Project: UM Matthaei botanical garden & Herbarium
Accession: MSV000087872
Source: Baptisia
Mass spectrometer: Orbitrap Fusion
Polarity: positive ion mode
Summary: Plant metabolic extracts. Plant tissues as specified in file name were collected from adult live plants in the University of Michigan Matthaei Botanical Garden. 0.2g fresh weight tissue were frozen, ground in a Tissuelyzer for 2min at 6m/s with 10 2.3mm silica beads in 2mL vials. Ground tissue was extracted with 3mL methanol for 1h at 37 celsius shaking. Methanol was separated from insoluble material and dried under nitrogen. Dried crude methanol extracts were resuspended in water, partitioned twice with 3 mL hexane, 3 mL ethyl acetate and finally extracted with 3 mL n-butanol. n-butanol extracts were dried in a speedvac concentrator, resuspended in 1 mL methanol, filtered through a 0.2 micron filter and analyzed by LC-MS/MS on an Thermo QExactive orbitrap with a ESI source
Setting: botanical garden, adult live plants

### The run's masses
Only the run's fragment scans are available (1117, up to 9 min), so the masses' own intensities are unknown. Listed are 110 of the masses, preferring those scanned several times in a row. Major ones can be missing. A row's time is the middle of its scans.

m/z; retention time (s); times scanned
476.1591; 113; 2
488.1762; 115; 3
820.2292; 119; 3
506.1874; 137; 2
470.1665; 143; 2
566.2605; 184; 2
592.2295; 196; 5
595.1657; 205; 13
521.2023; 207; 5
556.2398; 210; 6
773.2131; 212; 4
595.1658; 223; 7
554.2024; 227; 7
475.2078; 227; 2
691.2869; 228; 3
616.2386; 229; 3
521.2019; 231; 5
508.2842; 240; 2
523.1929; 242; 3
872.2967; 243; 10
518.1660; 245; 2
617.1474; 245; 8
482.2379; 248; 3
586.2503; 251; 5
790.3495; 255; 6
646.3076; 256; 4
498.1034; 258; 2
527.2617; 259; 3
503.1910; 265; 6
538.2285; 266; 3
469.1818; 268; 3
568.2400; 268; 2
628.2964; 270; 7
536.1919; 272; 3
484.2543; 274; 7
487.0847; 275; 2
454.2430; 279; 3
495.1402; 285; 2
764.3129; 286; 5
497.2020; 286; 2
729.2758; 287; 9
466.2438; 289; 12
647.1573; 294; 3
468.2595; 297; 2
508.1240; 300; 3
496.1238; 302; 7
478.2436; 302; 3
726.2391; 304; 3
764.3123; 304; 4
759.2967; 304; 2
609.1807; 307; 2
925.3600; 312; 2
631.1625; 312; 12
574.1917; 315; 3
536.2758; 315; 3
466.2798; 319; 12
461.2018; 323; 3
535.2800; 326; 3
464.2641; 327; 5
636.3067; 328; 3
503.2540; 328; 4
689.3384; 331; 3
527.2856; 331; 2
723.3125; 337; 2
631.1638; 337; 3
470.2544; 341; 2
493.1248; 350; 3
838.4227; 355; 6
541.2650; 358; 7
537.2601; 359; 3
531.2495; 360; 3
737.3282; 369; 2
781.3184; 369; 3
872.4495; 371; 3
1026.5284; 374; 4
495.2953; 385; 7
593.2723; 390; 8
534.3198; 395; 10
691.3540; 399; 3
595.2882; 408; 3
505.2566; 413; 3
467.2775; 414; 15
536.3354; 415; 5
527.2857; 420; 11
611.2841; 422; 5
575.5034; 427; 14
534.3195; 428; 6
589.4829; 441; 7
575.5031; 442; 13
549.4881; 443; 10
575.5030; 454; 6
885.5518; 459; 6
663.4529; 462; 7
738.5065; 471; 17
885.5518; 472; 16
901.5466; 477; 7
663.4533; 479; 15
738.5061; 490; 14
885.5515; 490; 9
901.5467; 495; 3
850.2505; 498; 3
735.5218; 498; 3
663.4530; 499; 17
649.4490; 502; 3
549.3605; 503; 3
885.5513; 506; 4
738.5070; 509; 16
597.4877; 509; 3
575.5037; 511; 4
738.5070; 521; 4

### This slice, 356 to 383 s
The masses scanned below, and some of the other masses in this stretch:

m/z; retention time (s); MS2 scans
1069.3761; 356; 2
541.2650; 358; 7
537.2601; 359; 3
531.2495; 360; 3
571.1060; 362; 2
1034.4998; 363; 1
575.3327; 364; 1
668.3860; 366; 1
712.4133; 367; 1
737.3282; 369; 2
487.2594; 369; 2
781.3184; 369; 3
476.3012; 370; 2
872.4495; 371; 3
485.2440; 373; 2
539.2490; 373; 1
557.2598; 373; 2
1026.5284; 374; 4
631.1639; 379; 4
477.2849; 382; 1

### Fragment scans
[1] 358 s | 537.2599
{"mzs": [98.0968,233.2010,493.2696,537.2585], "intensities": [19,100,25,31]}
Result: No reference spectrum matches. Candidate ion formulas, none certain: C30H37N2O7+ 0.60. Assuming C30H37N2O7+: fragments: 493.2696 C29H37N2O5+, 233.2010 C15H25N2+, 98.0968 C6H12N+. Mass differences fit CO2 to 493.2696.

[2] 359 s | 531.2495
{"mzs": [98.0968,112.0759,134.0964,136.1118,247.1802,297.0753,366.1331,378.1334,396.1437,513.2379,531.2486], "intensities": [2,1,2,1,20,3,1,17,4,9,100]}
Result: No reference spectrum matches. Candidate ion formulas, none certain: C31H35N2O6+ 0.60. Assuming C31H35N2O6+: fragments: 513.2379 C31H33N2O5+, 396.1437 C22H22NO6+, 378.1334 C22H20NO5+, 366.1331 C21H20NO5+, 297.0753 C17H13O5+, 247.1802 C15H23N2O+, 136.1118 C9H14N+, 134.0964 C9H12N+, 112.0759 C6H10NO+, 98.0968 C6H12N+. Mass differences fit H2O to 513.2379.

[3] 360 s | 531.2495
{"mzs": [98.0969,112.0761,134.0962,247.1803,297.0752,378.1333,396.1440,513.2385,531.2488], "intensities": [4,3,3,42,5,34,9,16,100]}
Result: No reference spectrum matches. Candidate ion formulas, none certain: C31H35N2O6+ 0.63. Assuming C31H35N2O6+: peaks explained: 513.2385 C31H33N2O5+, 396.1440 C22H22NO6+, 378.1333 C22H20NO5+, 297.0752 C17H13O5+, 247.1803 C15H23N2O+, 134.0962 C9H12N+, 112.0761 C6H10NO+, 98.0969 C6H12N+. Mass differences fit H2O to 513.2385.

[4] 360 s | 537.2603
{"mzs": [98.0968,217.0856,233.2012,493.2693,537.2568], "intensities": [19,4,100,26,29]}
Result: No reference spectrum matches. No formula scored well. Mass differences fit CO2 to 493.2693. By mass alone: 98.0968 C6H12N+.

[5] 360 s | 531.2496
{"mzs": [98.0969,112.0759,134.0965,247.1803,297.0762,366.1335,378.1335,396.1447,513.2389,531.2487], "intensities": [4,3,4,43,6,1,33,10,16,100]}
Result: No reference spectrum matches. Candidate ion formulas, none certain: C31H35N2O6+ 0.57. The first would be C31H34N2O6 as [M+H]+. Assuming C31H35N2O6+: fragment formulas: 513.2389 C31H33N2O5+, 396.1447 C22H22NO6+, 378.1335 C22H20NO5+, 297.0762 C17H13O5+, 247.1803 C15H23N2O+, 134.0965 C9H12N+, 112.0759 C6H10NO+, 98.0969 C6H12N+. Mass differences fit H2O to 513.2389.

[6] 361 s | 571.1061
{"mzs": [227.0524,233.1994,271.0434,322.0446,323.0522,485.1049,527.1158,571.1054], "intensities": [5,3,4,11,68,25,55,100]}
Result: C25H24NaO14+; most likely C25H24O14 as [M+Na]+. No structure assigned. Estimated probability 0.99.
Peaks:
m/z 227.0524 C8H12NaO6+
m/z 271.0434 C9H12NaO8+
m/z 322.0446 C16H11NaO6+•
m/z 323.0522 C16H12NaO6+
m/z 485.1049 C22H22NaO11+ (C3H2O3 lost)
m/z 527.1158 C24H24NaO12+ (CO2 lost)
m/z 571.1054 C25H24NaO14+ precursor

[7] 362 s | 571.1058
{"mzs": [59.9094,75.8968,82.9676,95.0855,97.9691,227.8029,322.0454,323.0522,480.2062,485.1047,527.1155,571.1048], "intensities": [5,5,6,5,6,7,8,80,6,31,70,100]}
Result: C25H24NaO14+; most likely C25H24O14 as [M+Na]+. No structure assigned. Estimated probability 0.97.
Peaks:
m/z 95.0855 C7H11+
m/z 323.0522 C16H12NaO6+
m/z 485.1047 C22H22NaO11+ (C3H2O3 lost)
m/z 527.1155 C24H24NaO12+ (CO2 lost)
m/z 571.1048 C25H24NaO14+ precursor

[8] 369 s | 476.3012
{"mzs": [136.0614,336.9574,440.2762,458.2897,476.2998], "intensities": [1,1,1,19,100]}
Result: Ion formula probably C27H42NO6+. Estimated probability 0.81.
Peaks:
m/z 136.0614 C4H10NO4+
m/z 458.2897 C27H40NO5+ (H2O lost)
m/z 476.2998 C27H42NO6+ precursor

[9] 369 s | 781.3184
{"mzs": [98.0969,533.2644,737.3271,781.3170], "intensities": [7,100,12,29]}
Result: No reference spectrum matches. No formula scored well. Mass differences fit CO2 to 737.3271. By mass alone: 98.0969 C6H12N+.

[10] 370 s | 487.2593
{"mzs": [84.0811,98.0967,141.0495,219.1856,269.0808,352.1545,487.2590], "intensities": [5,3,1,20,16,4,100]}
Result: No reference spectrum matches. Candidate ion formulas, none certain: C30H35N2O4+ 0.68. The first would be C30H34N2O4 as [M+H]+. Assuming C30H35N2O4+: fragment formulas: 352.1545 C21H22NO4+, 269.0808 C16H13O4+, 219.1856 C14H23N2+, 98.0967 C6H12N+, 84.0811 C5H10N+.

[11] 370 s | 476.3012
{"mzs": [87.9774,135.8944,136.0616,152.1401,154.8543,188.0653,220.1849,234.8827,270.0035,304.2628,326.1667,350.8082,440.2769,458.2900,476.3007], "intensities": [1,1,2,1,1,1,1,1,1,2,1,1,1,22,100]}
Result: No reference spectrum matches. No formula scored well. Mass differences fit H2O to 458.2900. By mass alone: 136.0616 C5H6N5+.

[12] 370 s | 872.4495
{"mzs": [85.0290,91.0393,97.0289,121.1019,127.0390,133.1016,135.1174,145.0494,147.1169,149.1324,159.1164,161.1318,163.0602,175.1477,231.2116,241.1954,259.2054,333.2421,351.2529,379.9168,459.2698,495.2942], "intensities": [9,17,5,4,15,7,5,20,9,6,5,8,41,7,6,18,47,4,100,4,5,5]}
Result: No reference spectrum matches. No formula scored well. By mass alone: 163.0602 C6H11O5+, 149.1324 C11H17+, 147.1169 C11H15+, 133.1016 C10H13+, 127.0390 C6H7O3+, 91.0393 C3H7O3+, 85.0290 C4H5O2+. Often a marker: 163.0602 (hexose oxonium); isomers are possible.

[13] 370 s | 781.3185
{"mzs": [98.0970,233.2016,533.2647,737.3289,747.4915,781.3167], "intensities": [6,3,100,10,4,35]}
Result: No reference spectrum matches. No formula scored well. Mass differences fit CO2 to 737.3289. By mass alone: 98.0970 C6H12N+.

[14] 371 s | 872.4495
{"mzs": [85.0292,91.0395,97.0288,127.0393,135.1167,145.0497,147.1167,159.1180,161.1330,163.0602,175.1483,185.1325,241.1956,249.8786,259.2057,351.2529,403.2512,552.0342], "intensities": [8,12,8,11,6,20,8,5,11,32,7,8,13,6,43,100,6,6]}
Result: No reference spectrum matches. No formula scored well. By mass alone: 163.0602 C6H11O5+, 161.1330 C12H17+, 147.1167 C11H15+, 145.0497 C6H9O4+, 135.1167 C10H15+, 127.0393 C6H7O3+, 97.0288 C5H5O2+, 91.0395 C3H7O3+. Often a marker: 163.0602 (hexose oxonium); isomers are possible.

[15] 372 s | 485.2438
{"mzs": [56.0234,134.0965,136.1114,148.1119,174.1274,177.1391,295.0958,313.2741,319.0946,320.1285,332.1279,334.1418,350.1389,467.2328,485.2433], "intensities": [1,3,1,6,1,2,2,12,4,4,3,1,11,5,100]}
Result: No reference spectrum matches. No formula scored well. Mass differences fit H2O to 467.2328. By mass alone: 174.1274 C12H16N+, 148.1119 C10H14N+, 134.0965 C9H12N+.

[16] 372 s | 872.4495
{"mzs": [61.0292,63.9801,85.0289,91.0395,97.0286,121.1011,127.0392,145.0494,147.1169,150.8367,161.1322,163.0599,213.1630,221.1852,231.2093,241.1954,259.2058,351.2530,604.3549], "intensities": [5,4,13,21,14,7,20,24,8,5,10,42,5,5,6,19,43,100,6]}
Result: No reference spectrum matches. No formula scored well. By mass alone: 161.1322 C12H17+, 147.1169 C11H15+, 127.0392 C6H7O3+, 121.1011 C9H13+, 97.0286 C5H5O2+, 91.0395 C3H7O3+, 85.0289 C4H5O2+.

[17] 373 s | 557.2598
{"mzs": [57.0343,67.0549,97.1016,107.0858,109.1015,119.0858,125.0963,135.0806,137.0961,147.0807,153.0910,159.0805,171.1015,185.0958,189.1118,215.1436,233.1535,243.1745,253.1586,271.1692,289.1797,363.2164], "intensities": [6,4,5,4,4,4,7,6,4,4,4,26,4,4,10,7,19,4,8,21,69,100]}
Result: C27H41O12+; most likely C27H40O12 as [M+H]+. No structure assigned. Estimated probability 0.89.
Peaks:
m/z 57.0343 C3H5O+
m/z 67.0549 C5H7+
m/z 97.1016 C7H13+
m/z 107.0858 C8H11+
m/z 125.0963 C8H13O+
m/z 135.0806 C9H11O+
m/z 153.0910 C9H13O2+
m/z 159.0805 C11H11O+
m/z 189.1118 C9H17O4+
m/z 215.1436 C15H19O+
m/z 233.1535 C15H21O2+
m/z 253.1586 C18H21O+
m/z 271.1692 C18H23O2+
m/z 289.1797 C18H25O3+
m/z 363.2164 C21H31O5+

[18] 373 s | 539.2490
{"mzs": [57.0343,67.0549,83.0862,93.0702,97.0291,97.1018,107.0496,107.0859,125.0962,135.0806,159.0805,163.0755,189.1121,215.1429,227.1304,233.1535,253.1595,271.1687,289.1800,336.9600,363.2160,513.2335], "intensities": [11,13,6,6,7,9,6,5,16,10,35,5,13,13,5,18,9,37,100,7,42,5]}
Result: Comes out with scan 17, and together they fit one molecule, C27H40O12, as [M+H]+ there and [M+H-H2O]+ here. That would make the ion C27H39O11+.
Peaks:
m/z 57.0343 C3H5O+
m/z 67.0549 C5H7+
m/z 83.0862 C6H11+
m/z 93.0702 C7H9+
m/z 97.0291 C5H5O2+
m/z 97.1018 C7H13+
m/z 107.0496 C7H7O+
m/z 107.0859 C8H11+
m/z 125.0962 C8H13O+
m/z 135.0806 C9H11O+
m/z 159.0805 C11H11O+
m/z 163.0755 C10H11O2+
m/z 189.1121 C9H17O4+
m/z 215.1429 C15H19O+
m/z 233.1535 C15H21O2+
m/z 253.1595 C18H21O+
m/z 271.1687 C18H23O2+
m/z 289.1800 C18H25O3+
m/z 363.2160 C21H31O5+
m/z 513.2335 C25H37O11+ (C2H2 lost)

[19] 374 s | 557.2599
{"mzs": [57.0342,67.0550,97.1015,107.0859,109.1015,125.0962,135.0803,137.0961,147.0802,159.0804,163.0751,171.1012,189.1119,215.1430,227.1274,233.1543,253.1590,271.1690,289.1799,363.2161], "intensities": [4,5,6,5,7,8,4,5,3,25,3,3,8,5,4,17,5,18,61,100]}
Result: C27H41O12+; most likely C27H40O12 as [M+H]+. No structure assigned. Estimated probability 0.90.
Peaks:
m/z 57.0342 C3H5O+
m/z 67.0550 C5H7+
m/z 97.1015 C7H13+
m/z 107.0859 C8H11+
m/z 109.1015 C8H13+
m/z 125.0962 C8H13O+
m/z 135.0803 C9H11O+
m/z 137.0961 C9H13O+
m/z 159.0804 C11H11O+
m/z 189.1119 C9H17O4+
m/z 215.1430 C15H19O+
m/z 227.1274 C12H19O4+
m/z 233.1543 C15H21O2+
m/z 253.1590 C18H21O+
m/z 271.1690 C18H23O2+
m/z 289.1799 C18H25O3+
m/z 363.2161 C21H31O5+

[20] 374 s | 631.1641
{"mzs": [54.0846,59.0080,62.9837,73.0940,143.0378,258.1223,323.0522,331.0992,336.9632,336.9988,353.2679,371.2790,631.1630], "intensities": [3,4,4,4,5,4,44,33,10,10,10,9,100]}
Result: [M+Na]+ of C28H32O15; a weak lead is Diosmin, COc1ccc(-c2cc(=O)c3c(O)cc(OC4OC(COC5OC(C)C(O)C(O)C5O)C(O)C(O)C4O)cc3o2)cc1O or something close to it. Estimated probability 0.57.
Peaks:
m/z 62.9837 C2NaO+
m/z 323.0522 C16H12NaO6+
m/z 331.0992 C12H20NaO9+
m/z 631.1630 C28H32NaO15+ precursor
Ranked candidates for C28H32O15 [M+Na]+:
Diosmin, COc1ccc(-c2cc(=O)c3c(O)cc(OC4OC(COC5OC(C)C(O)C(O)C5O)C(O)C(O)C4O)cc3o2)cc1O 33%
COc1ccc(-c2oc3cc(OC4OC(CO)C(O)C(O)C4OC4OC(C)C(O)C(O)C4O)cc(O)c3c(=O)c2O)cc1 5%
Hispidulin 7-O-neohesperidoside, COc1c(OC2OC(COC3OC(C)C(O)C(O)C3O)C(O)C(O)C2O)cc2oc(-c3ccc(O)cc3)cc(=O)c2c1O 3%
COc1ccc(-c2cc(=O)c3c(O)cc(OC4OCC(O)(COC5OC(C)C(O)C(O)C5O)C(O)C4O)cc3o2)cc1O 3%
COc1cc(O)c2c(=O)c(OC3OC(COC4OC(C)C(O)C(O)C4O)C(O)C(O)C3O)c(-c3ccccc3O)oc2c1 3%
something else 53%

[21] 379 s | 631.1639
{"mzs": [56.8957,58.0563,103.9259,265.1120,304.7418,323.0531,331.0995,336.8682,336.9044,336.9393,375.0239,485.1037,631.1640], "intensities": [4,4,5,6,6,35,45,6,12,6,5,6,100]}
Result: [M+Na]+ of C28H32O15; a weak lead is Diosmin, COc1ccc(-c2cc(=O)c3c(O)cc(OC4OC(COC5OC(C)C(O)C(O)C5O)C(O)C(O)C4O)cc3o2)cc1O or something close to it. A better scan would help confirm this. Estimated probability 0.53.
Peaks:
m/z 323.0531 C16H12NaO6+
m/z 331.0995 C12H20NaO9+
m/z 631.1640 C28H32NaO15+ precursor

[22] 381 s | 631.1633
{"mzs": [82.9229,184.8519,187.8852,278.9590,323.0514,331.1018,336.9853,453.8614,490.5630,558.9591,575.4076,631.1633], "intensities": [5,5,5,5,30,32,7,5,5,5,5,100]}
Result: [M+Na]+ of C28H32O15; a weak lead is Diosmin, COc1ccc(-c2cc(=O)c3c(O)cc(OC4OC(COC5OC(C)C(O)C(O)C5O)C(O)C(O)C4O)cc3o2)cc1O or something close to it.

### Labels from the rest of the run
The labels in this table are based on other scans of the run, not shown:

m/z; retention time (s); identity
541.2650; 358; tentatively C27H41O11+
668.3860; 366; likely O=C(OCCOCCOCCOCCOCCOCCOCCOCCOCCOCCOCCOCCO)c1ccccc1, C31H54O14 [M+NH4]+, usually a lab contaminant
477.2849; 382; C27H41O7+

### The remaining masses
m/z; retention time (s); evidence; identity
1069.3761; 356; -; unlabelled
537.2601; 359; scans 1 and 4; unlabelled
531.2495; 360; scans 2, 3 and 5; unlabelled
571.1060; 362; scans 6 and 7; probably C25H24O14 [M+Na]+
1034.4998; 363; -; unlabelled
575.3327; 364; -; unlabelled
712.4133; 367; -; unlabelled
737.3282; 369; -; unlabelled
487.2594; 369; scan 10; unlabelled
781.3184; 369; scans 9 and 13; unlabelled
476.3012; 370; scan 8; tentatively C27H42NO6+
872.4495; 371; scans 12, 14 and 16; unlabelled
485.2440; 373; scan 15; unlabelled
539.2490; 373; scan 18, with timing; probably [M+H-H2O]+ of the molecule that gives 557.2598 (C27H40O12)
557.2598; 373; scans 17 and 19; probably C27H40O12 [M+H]+
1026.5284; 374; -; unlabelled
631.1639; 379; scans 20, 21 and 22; tentatively Diosmin or an isomer, C28H32O15 [M+Na]+

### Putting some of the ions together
- At 373 s, 2 masses probably come from one molecule, C27H40O12: 557.2598 [M+H]+ and 539.2490 [M+H-H2O]+.